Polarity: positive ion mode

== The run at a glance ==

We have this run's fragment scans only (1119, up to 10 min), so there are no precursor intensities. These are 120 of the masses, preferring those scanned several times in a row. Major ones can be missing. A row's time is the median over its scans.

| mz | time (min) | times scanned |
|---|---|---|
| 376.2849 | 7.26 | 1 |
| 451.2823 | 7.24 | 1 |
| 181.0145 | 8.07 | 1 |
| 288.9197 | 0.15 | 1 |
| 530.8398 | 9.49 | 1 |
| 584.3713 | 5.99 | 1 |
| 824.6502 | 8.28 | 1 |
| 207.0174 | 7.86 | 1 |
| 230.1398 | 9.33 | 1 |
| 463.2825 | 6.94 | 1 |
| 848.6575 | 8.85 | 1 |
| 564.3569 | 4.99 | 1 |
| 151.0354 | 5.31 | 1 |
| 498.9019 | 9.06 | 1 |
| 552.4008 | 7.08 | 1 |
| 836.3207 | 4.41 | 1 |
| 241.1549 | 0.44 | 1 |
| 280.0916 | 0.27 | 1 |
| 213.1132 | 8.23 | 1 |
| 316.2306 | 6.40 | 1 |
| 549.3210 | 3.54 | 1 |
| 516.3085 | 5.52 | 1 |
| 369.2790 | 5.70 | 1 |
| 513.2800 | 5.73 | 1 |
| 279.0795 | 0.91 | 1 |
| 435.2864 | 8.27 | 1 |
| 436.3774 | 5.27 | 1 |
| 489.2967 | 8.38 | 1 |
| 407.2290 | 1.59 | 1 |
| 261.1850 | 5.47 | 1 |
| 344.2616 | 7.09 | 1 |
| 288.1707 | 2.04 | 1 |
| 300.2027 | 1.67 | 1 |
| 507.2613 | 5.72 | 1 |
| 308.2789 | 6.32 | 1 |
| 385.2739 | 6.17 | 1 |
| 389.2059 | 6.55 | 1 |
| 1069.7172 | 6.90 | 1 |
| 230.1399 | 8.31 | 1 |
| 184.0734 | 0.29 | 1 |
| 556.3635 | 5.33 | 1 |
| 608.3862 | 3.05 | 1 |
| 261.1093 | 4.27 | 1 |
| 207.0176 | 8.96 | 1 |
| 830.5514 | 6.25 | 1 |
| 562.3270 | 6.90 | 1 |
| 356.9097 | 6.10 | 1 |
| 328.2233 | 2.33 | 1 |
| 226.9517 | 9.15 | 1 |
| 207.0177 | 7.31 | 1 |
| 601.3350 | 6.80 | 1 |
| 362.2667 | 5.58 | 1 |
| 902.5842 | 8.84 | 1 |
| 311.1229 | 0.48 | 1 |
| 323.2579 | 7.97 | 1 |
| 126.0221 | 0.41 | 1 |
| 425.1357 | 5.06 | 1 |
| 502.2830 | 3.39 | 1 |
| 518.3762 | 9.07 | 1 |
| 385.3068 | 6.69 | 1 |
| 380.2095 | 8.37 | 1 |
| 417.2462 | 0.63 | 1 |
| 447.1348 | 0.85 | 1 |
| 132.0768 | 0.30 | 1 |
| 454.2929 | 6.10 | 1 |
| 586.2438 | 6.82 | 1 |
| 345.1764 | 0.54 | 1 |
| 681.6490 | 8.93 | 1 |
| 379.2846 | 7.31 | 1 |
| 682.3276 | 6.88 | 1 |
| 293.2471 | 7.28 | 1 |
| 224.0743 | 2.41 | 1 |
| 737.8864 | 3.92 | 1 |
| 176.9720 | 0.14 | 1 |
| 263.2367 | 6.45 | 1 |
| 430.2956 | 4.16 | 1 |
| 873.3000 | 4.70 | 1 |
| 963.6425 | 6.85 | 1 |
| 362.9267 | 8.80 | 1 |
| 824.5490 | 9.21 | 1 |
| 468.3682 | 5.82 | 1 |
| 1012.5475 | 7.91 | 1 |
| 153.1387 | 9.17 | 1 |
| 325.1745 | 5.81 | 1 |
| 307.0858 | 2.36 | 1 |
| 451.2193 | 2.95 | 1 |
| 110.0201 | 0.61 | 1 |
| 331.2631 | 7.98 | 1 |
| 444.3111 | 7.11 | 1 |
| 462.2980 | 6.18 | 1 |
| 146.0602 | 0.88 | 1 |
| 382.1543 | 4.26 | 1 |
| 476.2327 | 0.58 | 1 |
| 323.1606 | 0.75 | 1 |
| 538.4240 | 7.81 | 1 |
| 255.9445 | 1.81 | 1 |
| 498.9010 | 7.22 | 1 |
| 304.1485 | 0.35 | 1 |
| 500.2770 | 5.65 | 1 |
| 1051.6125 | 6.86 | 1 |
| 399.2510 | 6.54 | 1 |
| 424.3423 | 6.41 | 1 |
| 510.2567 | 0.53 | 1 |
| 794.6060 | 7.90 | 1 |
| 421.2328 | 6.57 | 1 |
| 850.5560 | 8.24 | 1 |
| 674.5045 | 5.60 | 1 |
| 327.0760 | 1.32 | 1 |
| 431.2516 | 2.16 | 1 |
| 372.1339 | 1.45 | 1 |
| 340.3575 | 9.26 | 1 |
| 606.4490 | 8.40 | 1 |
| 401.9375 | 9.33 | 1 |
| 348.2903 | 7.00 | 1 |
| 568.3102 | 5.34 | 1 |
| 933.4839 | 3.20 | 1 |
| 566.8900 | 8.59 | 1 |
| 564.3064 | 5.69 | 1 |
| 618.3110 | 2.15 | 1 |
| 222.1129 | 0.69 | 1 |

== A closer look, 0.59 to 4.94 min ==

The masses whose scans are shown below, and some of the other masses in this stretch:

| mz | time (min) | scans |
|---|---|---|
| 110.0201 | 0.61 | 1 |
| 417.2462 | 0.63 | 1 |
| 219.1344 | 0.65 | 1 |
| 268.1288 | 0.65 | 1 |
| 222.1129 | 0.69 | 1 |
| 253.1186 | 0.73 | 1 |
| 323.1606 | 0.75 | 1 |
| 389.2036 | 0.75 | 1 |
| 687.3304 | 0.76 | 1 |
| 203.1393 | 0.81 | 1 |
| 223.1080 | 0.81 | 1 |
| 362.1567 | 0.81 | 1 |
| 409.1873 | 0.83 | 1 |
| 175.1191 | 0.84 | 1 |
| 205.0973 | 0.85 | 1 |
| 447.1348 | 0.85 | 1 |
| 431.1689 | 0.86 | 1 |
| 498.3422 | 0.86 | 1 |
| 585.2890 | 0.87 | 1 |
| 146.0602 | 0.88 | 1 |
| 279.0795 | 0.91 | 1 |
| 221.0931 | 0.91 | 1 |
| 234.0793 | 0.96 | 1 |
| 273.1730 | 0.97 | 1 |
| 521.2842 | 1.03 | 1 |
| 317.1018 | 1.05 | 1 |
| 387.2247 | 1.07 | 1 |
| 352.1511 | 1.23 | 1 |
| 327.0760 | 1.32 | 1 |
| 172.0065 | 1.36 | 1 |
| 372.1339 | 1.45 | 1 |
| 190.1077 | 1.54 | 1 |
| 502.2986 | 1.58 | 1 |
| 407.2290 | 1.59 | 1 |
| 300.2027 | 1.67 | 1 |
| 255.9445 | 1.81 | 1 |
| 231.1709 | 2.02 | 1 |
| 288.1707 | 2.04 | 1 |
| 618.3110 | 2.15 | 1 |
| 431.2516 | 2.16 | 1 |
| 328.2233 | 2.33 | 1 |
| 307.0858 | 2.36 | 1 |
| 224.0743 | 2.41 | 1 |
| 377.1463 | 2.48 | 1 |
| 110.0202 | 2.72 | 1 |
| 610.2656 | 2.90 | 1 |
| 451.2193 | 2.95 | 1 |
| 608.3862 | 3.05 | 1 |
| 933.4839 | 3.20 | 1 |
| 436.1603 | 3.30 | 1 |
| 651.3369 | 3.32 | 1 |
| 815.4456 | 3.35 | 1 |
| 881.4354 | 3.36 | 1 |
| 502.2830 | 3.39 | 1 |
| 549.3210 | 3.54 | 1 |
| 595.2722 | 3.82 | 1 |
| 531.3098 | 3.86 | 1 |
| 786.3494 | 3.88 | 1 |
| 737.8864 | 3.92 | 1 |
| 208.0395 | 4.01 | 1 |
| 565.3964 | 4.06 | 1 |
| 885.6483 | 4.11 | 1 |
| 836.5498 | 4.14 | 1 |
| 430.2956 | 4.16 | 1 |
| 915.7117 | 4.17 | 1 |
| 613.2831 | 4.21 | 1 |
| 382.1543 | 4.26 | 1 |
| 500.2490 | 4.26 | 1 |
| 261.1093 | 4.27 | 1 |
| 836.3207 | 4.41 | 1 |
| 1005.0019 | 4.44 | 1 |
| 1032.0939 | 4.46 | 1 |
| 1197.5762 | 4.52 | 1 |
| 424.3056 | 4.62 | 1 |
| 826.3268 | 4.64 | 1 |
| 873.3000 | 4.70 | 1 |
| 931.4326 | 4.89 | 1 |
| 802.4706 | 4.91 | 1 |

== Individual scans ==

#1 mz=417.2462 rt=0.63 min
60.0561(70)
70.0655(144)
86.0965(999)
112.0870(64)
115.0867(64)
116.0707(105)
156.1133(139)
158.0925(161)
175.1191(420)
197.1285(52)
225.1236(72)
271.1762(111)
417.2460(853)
Ion C17H33N6O6+, likely [M+H]+ of C17H32N6O6; structure open.
Peaks: 70.0655: C4H8N+; 86.0965: C5H12N+; 112.0870: C5H10N3+; 115.0867: C5H11N2O+; 116.0707: C5H10NO2+; 156.1133: C7H14N3O+; 158.0925: C6H12N3O2+; 175.1191: C6H15N4O2+; 197.1285: C10H17N2O2+; 225.1236: C11H17N2O3+; 271.1762: C12H23N4O3+; 417.2460: C17H33N6O6+ precursor

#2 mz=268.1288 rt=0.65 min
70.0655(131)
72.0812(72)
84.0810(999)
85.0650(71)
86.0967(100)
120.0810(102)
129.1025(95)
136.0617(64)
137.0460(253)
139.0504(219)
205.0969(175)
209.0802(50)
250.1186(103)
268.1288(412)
Ion C12H18N3O4+, likely [M+H]+ of C12H17N3O4; structure open.
Ranked candidates for C12H17N3O4 [M+H]+: NCCCCC(NC(=O)c1ccc[nH]c1=O)C(=O)O (in silico): 18%; NCCCCC(NC(=O)c1ncccc1O)C(=O)O (in silico): 4%; other: 78%
Peaks: 70.0655: C4H8N+; 72.0812: C4H10N+; 84.0810: C5H10N+; 85.0650: C5H9O+; 86.0967: C5H12N+; 120.0810: C8H10N+; 129.1025: C6H13N2O+; 139.0504: C6H7N2O2+; 205.0969: C11H13N2O2+; 209.0802: C11H13O4+; 250.1186: C12H16N3O3+; 268.1288: C12H18N3O4+ precursor

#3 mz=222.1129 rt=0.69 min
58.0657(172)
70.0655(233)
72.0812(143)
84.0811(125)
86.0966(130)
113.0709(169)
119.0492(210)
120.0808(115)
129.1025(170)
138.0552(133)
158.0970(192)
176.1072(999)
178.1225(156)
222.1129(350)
Ion C12H16NO3+, likely [M+H]+ of C12H15NO3; structure open.
Peaks: 58.0657: C3H8N+; 70.0655: C4H8N+; 72.0812: C4H10N+; 84.0811: C5H10N+; 86.0966: C5H12N+; 119.0492: C8H7O+; 120.0808: C8H10N+; 138.0552: C7H8NO2+; 158.0970: C11H12N+; 176.1072: C11H14NO+; 178.1225: C11H16NO+; 222.1129: C12H16NO3+ precursor

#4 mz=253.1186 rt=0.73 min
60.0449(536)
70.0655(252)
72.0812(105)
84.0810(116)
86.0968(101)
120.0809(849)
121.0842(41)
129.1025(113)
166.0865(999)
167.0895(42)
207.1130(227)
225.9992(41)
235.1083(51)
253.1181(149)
Putatively Ser-phe (C12H16N2O4, [M+H]+): NC(CO)C(=O)NC(Cc1ccccc1)C(=O)O.
Peaks: 60.0449: C2H6NO+; 70.0655: C4H8N+; 72.0812: C4H10N+; 84.0810: C5H10N+; 86.0968: C5H12N+; 120.0809: C8H10N+ phenylalanine immonium; 129.1025: C6H13N2O+; 166.0865: C9H12NO2+ (*NC(Cc1ccccc1)C(=O)O); 207.1130: C11H15N2O2+; 235.1083: C12H15N2O3+; 253.1181: C12H17N2O4+ precursor

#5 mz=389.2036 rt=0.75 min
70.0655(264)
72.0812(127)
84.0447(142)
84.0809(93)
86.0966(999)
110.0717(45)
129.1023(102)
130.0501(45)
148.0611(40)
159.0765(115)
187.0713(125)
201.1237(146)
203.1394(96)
Ion C16H29N4O7+, likely [M+H]+ of C16H28N4O7; structure open.
Peaks: 70.0655: C4H8N+; 72.0812: C4H10N+; 84.0447: C4H6NO+; 84.0809: C5H10N+; 86.0966: C5H12N+; 110.0717: C5H8N3+; 129.1023: C6H13N2O+; 130.0501: C5H8NO3+; 148.0611: C5H10NO4+; 159.0765: C6H11N2O3+; 187.0713: C7H11N2O4+; 201.1237: C9H17N2O3+; 203.1394: C9H19N2O3+

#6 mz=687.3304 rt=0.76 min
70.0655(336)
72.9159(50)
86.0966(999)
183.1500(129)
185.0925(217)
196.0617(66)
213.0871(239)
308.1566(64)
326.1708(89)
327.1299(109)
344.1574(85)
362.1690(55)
Composition C28H47N8O12+; not identified further. Class: Polypeptides.
Peaks: 70.0655: C4H8N+; 86.0966: C5H12N+; 183.1500: C10H19N2O+; 185.0925: C8H13N2O3+; 196.0617: C10H6N5+; 213.0871: C9H13N2O4+; 308.1566: C10H22N5O6+; 326.1708: C15H24N3O5+; 344.1574: C13H22N5O6+

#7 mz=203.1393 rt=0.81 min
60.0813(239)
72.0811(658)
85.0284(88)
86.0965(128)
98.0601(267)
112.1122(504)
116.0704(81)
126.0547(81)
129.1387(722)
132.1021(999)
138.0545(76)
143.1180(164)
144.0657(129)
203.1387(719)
Ion C9H19N2O3+, likely [M+H]+ of C9H18N2O3; structure open.
Ranked candidates for C9H18N2O3 [M+H]+: Ala-Leu, CC(C)CC(NC(=O)C(C)N)C(=O)O: 18%; Ala-Ile, CCC(C)C(NC(=O)C(C)N)C(=O)O: 18%; other: 64%
Peaks: 60.0813: C3H10N+; 72.0811: C4H10N+; 85.0284: C4H5O2+; 86.0965: C5H12N+; 98.0601: C5H8NO+; 112.1122: C7H14N+; 116.0704: C5H10NO2+; 126.0547: C6H8NO2+; 129.1387: C7H17N2+; 132.1021: C6H14NO2+; 143.1180: C7H15N2O+; 144.0657: C6H10NO3+; 203.1387: C9H19N2O3+ precursor

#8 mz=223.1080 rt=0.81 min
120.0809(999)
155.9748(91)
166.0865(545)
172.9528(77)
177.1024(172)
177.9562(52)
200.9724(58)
Putatively Glycyl-L-phenylalanine (C11H14N2O3, [M+H]+): NCC(=O)NC(Cc1ccccc1)C(=O)O No standard was run, so an isomer is possible.
Peaks: 120.0809: C8H10N+ phenylalanine immonium; 166.0865: C9H12NO2+ (*NC(Cc1ccccc1)C(=O)O); 177.1024: C10H13N2O+

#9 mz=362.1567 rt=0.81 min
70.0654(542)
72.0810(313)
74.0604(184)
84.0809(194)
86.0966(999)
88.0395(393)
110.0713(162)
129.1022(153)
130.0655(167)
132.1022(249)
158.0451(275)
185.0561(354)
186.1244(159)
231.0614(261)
Ion C14H24N3O8+, likely [M+H]+ of C14H23N3O8; structure open.
Ranked candidates for C14H23N3O8 [M+H]+: Asp-Asp-Ile, CCC(C)C(NC(=O)C(CC(=O)O)NC(=O)C(N)CC(=O)O)C(=O)O: 31%; Asp-Asp-Leu, CC(C)CC(NC(=O)C(CC(=O)O)NC(=O)C(N)CC(=O)O)C(=O)O: 12%; other: 57%
Peaks: 70.0654: C4H8N+; 72.0810: C4H10N+; 74.0604: C3H8NO+; 84.0809: C5H10N+; 86.0966: C5H12N+; 88.0395: C3H6NO2+; 110.0713: C5H8N3+; 129.1022: C6H13N2O+; 130.0655: C9H8N+; 132.1022: C6H14NO2+; 158.0451: C6H8NO4+; 185.0561: C7H9N2O4+; 186.1244: C8H16N3O2+; 231.0614: C8H11N2O6+

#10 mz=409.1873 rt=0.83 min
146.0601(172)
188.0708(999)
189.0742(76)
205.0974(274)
Composition C22H25N4O4+; not identified further.
Peaks: 146.0601: C9H8NO+; 188.0708: C11H10NO2+; 205.0974: C11H13N2O2+

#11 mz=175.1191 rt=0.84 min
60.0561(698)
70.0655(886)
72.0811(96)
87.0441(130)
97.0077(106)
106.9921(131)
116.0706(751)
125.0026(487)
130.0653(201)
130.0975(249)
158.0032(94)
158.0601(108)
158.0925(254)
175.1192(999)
Formula C6H14N4O2, ion [M+H]+. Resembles Arginine (N=C(N)NCCCC(N)C(=O)O) but not peak for peak; possibly an isomer.
Peaks: 70.0655: C4H8N+; 72.0811: C4H10N+; 116.0706: C5H10NO2+; 130.0975: C5H12N3O+; 158.0925: C6H12N3O2+; 175.1192: C6H15N4O2+ precursor

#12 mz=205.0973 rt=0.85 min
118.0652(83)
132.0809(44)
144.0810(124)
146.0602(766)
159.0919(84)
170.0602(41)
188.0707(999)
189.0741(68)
[M+H]+ of Tryptophan (C11H12N2O2); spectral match. c1cccc2[nH]cc(CC(N)C(=O)O)c12 Could also be O=C(O)CNCc1c[nH]c2ccccc12.
Peaks: 118.0652: C8H8N+; 132.0809: C9H10N+; 144.0810: C10H10N+; 146.0602: C9H8NO+; 159.0919: C10H11N2+; 170.0602: C11H8NO+; 188.0707: C11H10NO2+

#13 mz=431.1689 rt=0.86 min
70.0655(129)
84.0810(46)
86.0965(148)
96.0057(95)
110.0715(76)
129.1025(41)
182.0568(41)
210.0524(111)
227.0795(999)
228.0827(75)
Comes out with scan 12, and together they fit one molecule, C11H12N2O2, as [M+H]+ there and [2M+Na]+ here. That would make the ion C22H24N4NaO4+.
Peaks: 70.0655: C4H8N+; 84.0810: C5H10N+; 86.0965: C5H12N+; 96.0057: C2H3NNaO2+; 110.0715: C5H8N3+; 129.1025: C6H13N2O+; 182.0568: C7H8N3O3+; 210.0524: C11H9NNaO2+; 227.0795: C11H12N2NaO2+

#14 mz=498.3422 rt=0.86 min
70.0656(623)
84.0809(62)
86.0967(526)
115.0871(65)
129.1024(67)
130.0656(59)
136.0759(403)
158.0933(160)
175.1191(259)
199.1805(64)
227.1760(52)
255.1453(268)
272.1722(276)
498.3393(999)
Ion C23H44N7O5+, likely [M+H]+ of C23H43N7O5; structure open.
Ranked candidates for C23H43N7O5 [M+H]+: CCC(C)C(NC(=O)C(N)CC(C)C)C(=O)N1CCCC1C(=O)NC(CCCNC(=N)N)C(=O)O (in silico): 5%; CCC(C)C(N)C(=O)NC(C(=O)N1CCCC1C(=O)NC(CCCNC(=N)N)C(=O)O)C(C)CC (in silico): 5%; other: 90%
Peaks: 70.0656: C4H8N+; 84.0809: C5H10N+; 86.0967: C5H12N+; 115.0871: C5H11N2O+; 129.1024: C6H13N2O+; 130.0656: C9H8N+; 136.0759: C8H10NO+; 158.0933: C6H12N3O2+; 175.1191: C6H15N4O2+; 199.1805: C11H23N2O+; 227.1760: C12H23N2O2+; 255.1453: C11H19N4O3+; 272.1722: C11H22N5O3+; 498.3393: C23H44N7O5+ precursor

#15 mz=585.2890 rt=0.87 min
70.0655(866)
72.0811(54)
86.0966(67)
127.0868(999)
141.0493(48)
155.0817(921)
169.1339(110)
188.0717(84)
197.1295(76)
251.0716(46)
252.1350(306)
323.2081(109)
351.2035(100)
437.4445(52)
Ion C25H41N6O10+, likely [M+H]+ of C25H40N6O10; structure open.
Ranked candidates for C25H40N6O10 [M+H]+: CC(C)C(NC(=O)C1CCCN1C(=O)C1CCCN1C(=O)CN)C(=O)NC(CO)C(=O)NC(CCC(=O)O)C(=O)O (in silico): 21%; other: 79%
Peaks: 70.0655: C4H8N+; 72.0811: C4H10N+; 86.0966: C5H12N+; 127.0868: C6H11N2O+; 155.0817: C7H11N2O2+; 169.1339: C9H17N2O+; 188.0717: C11H10NO2+; 197.1295: C10H17N2O2+; 251.0716: C16H11O3+; 252.1350: C12H18N3O3+; 351.2035: C17H27N4O4+

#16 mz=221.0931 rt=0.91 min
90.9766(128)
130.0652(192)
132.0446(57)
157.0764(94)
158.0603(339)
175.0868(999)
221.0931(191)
Ion C11H13N2O3+, likely [M+H]+ of C11H12N2O3; structure open.
Ranked candidates for C11H12N2O3 [M+H]+: Oxindolylalanine, NC(CC1C(=O)Nc2ccccc21)C(=O)O: 41%; O=C(O)C1CC2c3ccccc3NOC2N1: 4%; 2-(3-amino-2-oxo-3,4-dihydro-1H-quinolin-4-yl)acetic acid, NC1C(=O)Nc2ccccc2C1CC(=O)O: 4%; O=C(O)C1CC2(O)c3ccccc3NC2N1: 3%; other: 48%
Peaks: 130.0652: C9H8N+; 132.0446: C8H6NO+; 157.0764: C10H9N2+; 158.0603: C10H8NO+; 175.0868: C10H11N2O+; 221.0931: C11H13N2O3+ precursor

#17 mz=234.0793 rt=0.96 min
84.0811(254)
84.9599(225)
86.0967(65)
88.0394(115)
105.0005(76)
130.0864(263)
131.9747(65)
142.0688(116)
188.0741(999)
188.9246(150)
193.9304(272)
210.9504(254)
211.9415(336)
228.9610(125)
Ion C9H16NO4S+, likely [M+H]+ of C9H15NO4S; structure open.
Ranked candidates for C9H15NO4S [M+H]+: CC(C)CC1(C(=O)O)NC(C(=O)O)CS1 (in silico): 17%; CCCCC1NC(C(=O)O)C(C(=O)O)S1 (in silico): 3%; other: 80%
Peaks: 84.0811: C5H10N+; 86.0967: C5H12N+; 88.0394: C3H6NO2+; 105.0005: C3H5O2S+; 130.0864: C6H12NO2+; 131.9747: C3H2NO3S+; 142.0688: C7H12NS+; 188.0741: C8H14NO2S+

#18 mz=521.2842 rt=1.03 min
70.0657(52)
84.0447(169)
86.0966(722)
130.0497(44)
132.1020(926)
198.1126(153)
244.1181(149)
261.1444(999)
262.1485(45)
Composition C22H41N4O10+; not identified further.
Peaks: 70.0657: C4H8N+; 84.0447: C4H6NO+; 86.0966: C5H12N+; 130.0497: C5H8NO3+; 132.1020: C6H14NO2+; 198.1126: C10H16NO3+; 244.1181: C11H18NO5+; 261.1444: C11H21N2O5+

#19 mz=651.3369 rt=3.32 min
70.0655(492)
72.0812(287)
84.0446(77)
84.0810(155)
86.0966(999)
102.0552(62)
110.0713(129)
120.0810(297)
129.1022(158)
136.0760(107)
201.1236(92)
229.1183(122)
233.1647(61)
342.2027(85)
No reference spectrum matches. No formula scored well. Low-mass fragments fit 136.0760 C8H10NO+, 129.1022 C6H13N2O+, 120.0810 C8H10N+, 110.0713 C5H8N3+, 102.0552 C4H8NO2+, 86.0966 C5H12N+, 84.0810 C5H10N+, 84.0446 C4H6NO+, 72.0812 C4H10N+, 70.0655 C4H8N+.

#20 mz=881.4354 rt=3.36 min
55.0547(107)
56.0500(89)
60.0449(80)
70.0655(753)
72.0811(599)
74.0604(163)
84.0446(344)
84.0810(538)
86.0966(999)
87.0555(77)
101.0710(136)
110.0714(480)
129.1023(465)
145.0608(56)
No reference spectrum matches. No formula scored well. Low-mass fragments fit 145.0608 C5H9N2O3+, 129.1023 C6H13N2O+, 110.0714 C5H8N3+, 101.0710 C4H9N2O+, 87.0555 C3H7N2O+, 86.0966 C5H12N+, 84.0810 C5H10N+, 84.0446 C4H6NO+, 74.0604 C3H8NO+, 72.0811 C4H10N+, 70.0655 C4H8N+, 60.0449 C2H6NO+, 56.0500 C3H6N+, 55.0547 C4H7+.

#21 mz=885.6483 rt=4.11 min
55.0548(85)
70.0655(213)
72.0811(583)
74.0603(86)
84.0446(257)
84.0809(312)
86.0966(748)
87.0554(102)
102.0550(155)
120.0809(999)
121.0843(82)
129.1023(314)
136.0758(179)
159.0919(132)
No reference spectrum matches. No formula scored well. Low-mass fragments fit 159.0919 C10H11N2+, 136.0758 C8H10NO+, 129.1023 C6H13N2O+, 120.0809 C8H10N+, 102.0550 C4H8NO2+, 87.0554 C3H7N2O+, 86.0966 C5H12N+, 84.0809 C5H10N+, 84.0446 C4H6NO+, 74.0603 C3H8NO+, 72.0811 C4H10N+, 70.0655 C4H8N+, 55.0548 C4H7+.

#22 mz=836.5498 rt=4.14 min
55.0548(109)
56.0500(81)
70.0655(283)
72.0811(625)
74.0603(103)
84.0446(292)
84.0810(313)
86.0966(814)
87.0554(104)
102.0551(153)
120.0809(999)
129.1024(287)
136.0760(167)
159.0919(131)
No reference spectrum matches. No formula scored well. Low-mass fragments fit 159.0919 C10H11N2+, 136.0760 C8H10NO+, 129.1024 C6H13N2O+, 120.0809 C8H10N+, 102.0551 C4H8NO2+, 87.0554 C3H7N2O+, 86.0966 C5H12N+, 84.0810 C5H10N+, 84.0446 C4H6NO+, 74.0603 C3H8NO+, 72.0811 C4H10N+, 70.0655 C4H8N+, 56.0500 C3H6N+, 55.0548 C4H7+.

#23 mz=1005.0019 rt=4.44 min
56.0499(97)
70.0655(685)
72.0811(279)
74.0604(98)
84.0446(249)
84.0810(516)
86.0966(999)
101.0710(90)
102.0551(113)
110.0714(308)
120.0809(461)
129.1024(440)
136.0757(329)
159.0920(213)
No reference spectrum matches. No formula scored well. Low-mass fragments fit 159.0920 C10H11N2+, 136.0757 C8H10NO+, 129.1024 C6H13N2O+, 120.0809 C8H10N+, 110.0714 C5H8N3+, 102.0551 C4H8NO2+, 101.0710 C4H9N2O+, 86.0966 C5H12N+, 84.0810 C5H10N+, 84.0446 C4H6NO+, 74.0604 C3H8NO+, 72.0811 C4H10N+, 70.0655 C4H8N+, 56.0499 C3H6N+.

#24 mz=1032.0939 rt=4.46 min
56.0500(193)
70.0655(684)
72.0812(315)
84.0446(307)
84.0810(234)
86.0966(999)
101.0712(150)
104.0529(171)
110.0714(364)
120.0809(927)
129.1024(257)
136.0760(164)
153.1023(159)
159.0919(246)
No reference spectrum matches. No formula scored well. Low-mass fragments fit 159.0919 C10H11N2+, 153.1023 C8H13N2O+, 136.0760 C8H10NO+, 129.1024 C6H13N2O+, 120.0809 C8H10N+, 110.0714 C5H8N3+, 101.0712 C4H9N2O+, 86.0966 C5H12N+, 84.0810 C5H10N+, 84.0446 C4H6NO+, 72.0812 C4H10N+, 70.0655 C4H8N+, 56.0500 C3H6N+.

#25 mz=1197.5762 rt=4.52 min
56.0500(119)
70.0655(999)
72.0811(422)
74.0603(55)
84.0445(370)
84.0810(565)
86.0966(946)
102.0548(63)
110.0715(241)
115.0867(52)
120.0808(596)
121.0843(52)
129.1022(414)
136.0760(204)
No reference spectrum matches. No formula scored well. Low-mass fragments fit 136.0760 C8H10NO+, 129.1022 C6H13N2O+, 120.0808 C8H10N+, 115.0867 C5H11N2O+, 110.0715 C5H8N3+, 102.0548 C4H8NO2+, 86.0966 C5H12N+, 84.0810 C5H10N+, 84.0445 C4H6NO+, 74.0603 C3H8NO+, 72.0811 C4H10N+, 70.0655 C4H8N+, 56.0500 C3H6N+.

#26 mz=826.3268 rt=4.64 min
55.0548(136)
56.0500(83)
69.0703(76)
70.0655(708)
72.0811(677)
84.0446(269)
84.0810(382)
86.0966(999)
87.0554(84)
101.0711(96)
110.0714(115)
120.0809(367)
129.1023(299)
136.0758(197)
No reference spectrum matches. No formula scored well. Low-mass fragments fit 136.0758 C8H10NO+, 129.1023 C6H13N2O+, 120.0809 C8H10N+, 110.0714 C5H8N3+, 101.0711 C4H9N2O+, 87.0554 C3H7N2O+, 86.0966 C5H12N+, 84.0810 C5H10N+, 84.0446 C4H6NO+, 72.0811 C4H10N+, 70.0655 C4H8N+, 69.0703 C5H9+, 56.0500 C3H6N+, 55.0548 C4H7+.

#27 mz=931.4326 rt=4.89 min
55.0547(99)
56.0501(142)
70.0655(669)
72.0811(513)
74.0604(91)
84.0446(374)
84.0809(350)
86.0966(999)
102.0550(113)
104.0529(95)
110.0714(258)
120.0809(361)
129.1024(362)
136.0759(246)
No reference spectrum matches. No formula scored well. Low-mass fragments fit 136.0759 C8H10NO+, 129.1024 C6H13N2O+, 120.0809 C8H10N+, 110.0714 C5H8N3+, 102.0550 C4H8NO2+, 86.0966 C5H12N+, 84.0809 C5H10N+, 84.0446 C4H6NO+, 74.0604 C3H8NO+, 72.0811 C4H10N+, 70.0655 C4H8N+, 56.0501 C3H6N+, 55.0547 C4H7+.

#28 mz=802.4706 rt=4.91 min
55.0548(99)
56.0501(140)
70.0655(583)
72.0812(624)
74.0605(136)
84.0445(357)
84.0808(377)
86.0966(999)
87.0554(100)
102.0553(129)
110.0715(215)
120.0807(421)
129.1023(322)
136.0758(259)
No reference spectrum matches. No formula scored well. Low-mass fragments fit 136.0758 C8H10NO+, 129.1023 C6H13N2O+, 120.0807 C8H10N+, 110.0715 C5H8N3+, 102.0553 C4H8NO2+, 87.0554 C3H7N2O+, 86.0966 C5H12N+, 84.0808 C5H10N+, 84.0445 C4H6NO+, 74.0605 C3H8NO+, 72.0812 C4H10N+, 70.0655 C4H8N+, 56.0501 C3H6N+, 55.0548 C4H7+.

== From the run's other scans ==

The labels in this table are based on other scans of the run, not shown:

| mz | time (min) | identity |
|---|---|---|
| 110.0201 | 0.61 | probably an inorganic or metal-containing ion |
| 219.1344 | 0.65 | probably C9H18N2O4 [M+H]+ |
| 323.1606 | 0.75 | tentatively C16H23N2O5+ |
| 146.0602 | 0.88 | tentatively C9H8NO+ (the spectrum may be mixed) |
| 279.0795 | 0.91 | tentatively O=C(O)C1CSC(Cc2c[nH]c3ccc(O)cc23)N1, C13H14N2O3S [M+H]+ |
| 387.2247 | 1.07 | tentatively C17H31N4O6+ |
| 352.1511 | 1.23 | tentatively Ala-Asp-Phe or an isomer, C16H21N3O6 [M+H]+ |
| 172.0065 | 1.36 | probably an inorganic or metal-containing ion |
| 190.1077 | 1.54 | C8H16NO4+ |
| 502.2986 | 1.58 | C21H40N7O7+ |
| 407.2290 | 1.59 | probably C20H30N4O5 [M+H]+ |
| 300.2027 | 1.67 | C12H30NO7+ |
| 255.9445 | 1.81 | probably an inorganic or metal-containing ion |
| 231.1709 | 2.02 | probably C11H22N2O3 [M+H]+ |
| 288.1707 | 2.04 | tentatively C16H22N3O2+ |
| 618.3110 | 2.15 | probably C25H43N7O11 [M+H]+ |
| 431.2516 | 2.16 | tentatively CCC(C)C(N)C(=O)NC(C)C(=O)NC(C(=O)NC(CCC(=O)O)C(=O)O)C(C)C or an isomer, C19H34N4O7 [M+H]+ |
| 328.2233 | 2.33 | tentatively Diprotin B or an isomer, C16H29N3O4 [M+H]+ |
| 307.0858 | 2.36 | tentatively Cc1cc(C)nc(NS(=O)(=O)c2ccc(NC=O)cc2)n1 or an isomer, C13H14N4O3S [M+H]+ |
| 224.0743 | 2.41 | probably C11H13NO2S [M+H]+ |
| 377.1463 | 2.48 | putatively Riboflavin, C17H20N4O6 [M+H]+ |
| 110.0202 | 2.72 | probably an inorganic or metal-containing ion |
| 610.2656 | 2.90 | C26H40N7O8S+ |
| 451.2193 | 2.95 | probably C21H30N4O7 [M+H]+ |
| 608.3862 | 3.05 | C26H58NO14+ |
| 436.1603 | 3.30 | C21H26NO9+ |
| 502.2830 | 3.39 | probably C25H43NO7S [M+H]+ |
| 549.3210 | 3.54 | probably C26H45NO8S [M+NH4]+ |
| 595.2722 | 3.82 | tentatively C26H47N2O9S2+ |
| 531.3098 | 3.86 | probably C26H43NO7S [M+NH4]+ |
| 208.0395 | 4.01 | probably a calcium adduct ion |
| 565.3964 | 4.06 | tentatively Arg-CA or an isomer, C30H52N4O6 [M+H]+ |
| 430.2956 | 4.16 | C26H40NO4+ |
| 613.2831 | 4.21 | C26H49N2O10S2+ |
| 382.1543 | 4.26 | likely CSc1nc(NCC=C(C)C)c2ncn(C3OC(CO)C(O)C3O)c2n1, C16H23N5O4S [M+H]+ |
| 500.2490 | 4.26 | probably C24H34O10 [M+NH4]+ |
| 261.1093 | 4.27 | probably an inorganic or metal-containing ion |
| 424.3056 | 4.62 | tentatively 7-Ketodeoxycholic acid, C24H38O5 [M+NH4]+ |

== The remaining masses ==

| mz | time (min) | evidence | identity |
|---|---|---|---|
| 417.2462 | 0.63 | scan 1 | probably C17H32N6O6 [M+H]+ |
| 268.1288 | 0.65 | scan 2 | probably C12H17N3O4 [M+H]+ |
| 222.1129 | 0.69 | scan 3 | probably C12H15NO3 [M+H]+ |
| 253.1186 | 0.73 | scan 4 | putatively Ser-phe, C12H16N2O4 [M+H]+ |
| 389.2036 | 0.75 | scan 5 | probably C16H28N4O7 [M+H]+ |
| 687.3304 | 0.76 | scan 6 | C28H47N8O12+ |
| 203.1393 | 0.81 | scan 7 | probably C9H18N2O3 [M+H]+ |
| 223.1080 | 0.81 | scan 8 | putatively Glycyl-L-phenylalanine, C11H14N2O3 [M+H]+ |
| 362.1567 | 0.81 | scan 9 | probably C14H23N3O8 [M+H]+ |
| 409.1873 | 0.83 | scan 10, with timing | probably [2M+H]+ of the molecule that gives 205.0973 (putatively Tryptophan or an isomer) |
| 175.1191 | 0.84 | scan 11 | tentatively Arginine or an isomer, C6H14N4O2 [M+H]+ |
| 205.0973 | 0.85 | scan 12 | putatively Tryptophan or an isomer, C11H12N2O2 [M+H]+ |
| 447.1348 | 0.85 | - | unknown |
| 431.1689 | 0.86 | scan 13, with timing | probably [2M+Na]+ of the molecule that gives 205.0973 (putatively Tryptophan or an isomer) |
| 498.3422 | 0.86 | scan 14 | probably C23H43N7O5 [M+H]+ |
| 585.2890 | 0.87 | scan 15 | probably C25H40N6O10 [M+H]+ |
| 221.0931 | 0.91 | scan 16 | probably C11H12N2O3 [M+H]+ |
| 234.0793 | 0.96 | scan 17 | probably C9H15NO4S [M+H]+ |
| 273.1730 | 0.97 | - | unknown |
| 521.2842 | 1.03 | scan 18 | C22H41N4O10+ |
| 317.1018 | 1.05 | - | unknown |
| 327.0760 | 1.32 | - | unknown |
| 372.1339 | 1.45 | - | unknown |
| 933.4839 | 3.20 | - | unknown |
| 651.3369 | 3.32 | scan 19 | unknown |
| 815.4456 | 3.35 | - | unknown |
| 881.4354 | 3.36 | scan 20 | unknown |
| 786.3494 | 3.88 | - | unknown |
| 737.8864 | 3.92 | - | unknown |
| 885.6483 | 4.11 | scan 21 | unknown |
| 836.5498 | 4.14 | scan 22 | unknown |
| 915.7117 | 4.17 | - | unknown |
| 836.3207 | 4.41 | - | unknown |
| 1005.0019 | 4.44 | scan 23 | unknown |
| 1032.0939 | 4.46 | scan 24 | unknown |
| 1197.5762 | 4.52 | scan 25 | unknown |
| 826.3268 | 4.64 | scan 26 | unknown |
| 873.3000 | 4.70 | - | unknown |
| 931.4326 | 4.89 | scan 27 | unknown |
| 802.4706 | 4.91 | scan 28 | unknown |

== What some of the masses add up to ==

- At 0.85 min, 3 masses probably come from one molecule, putatively Tryptophan or an isomer (C11H12N2O2): 205.0973 [M+H]+, 409.1873 [2M+H]+ and 431.1689 [2M+Na]+.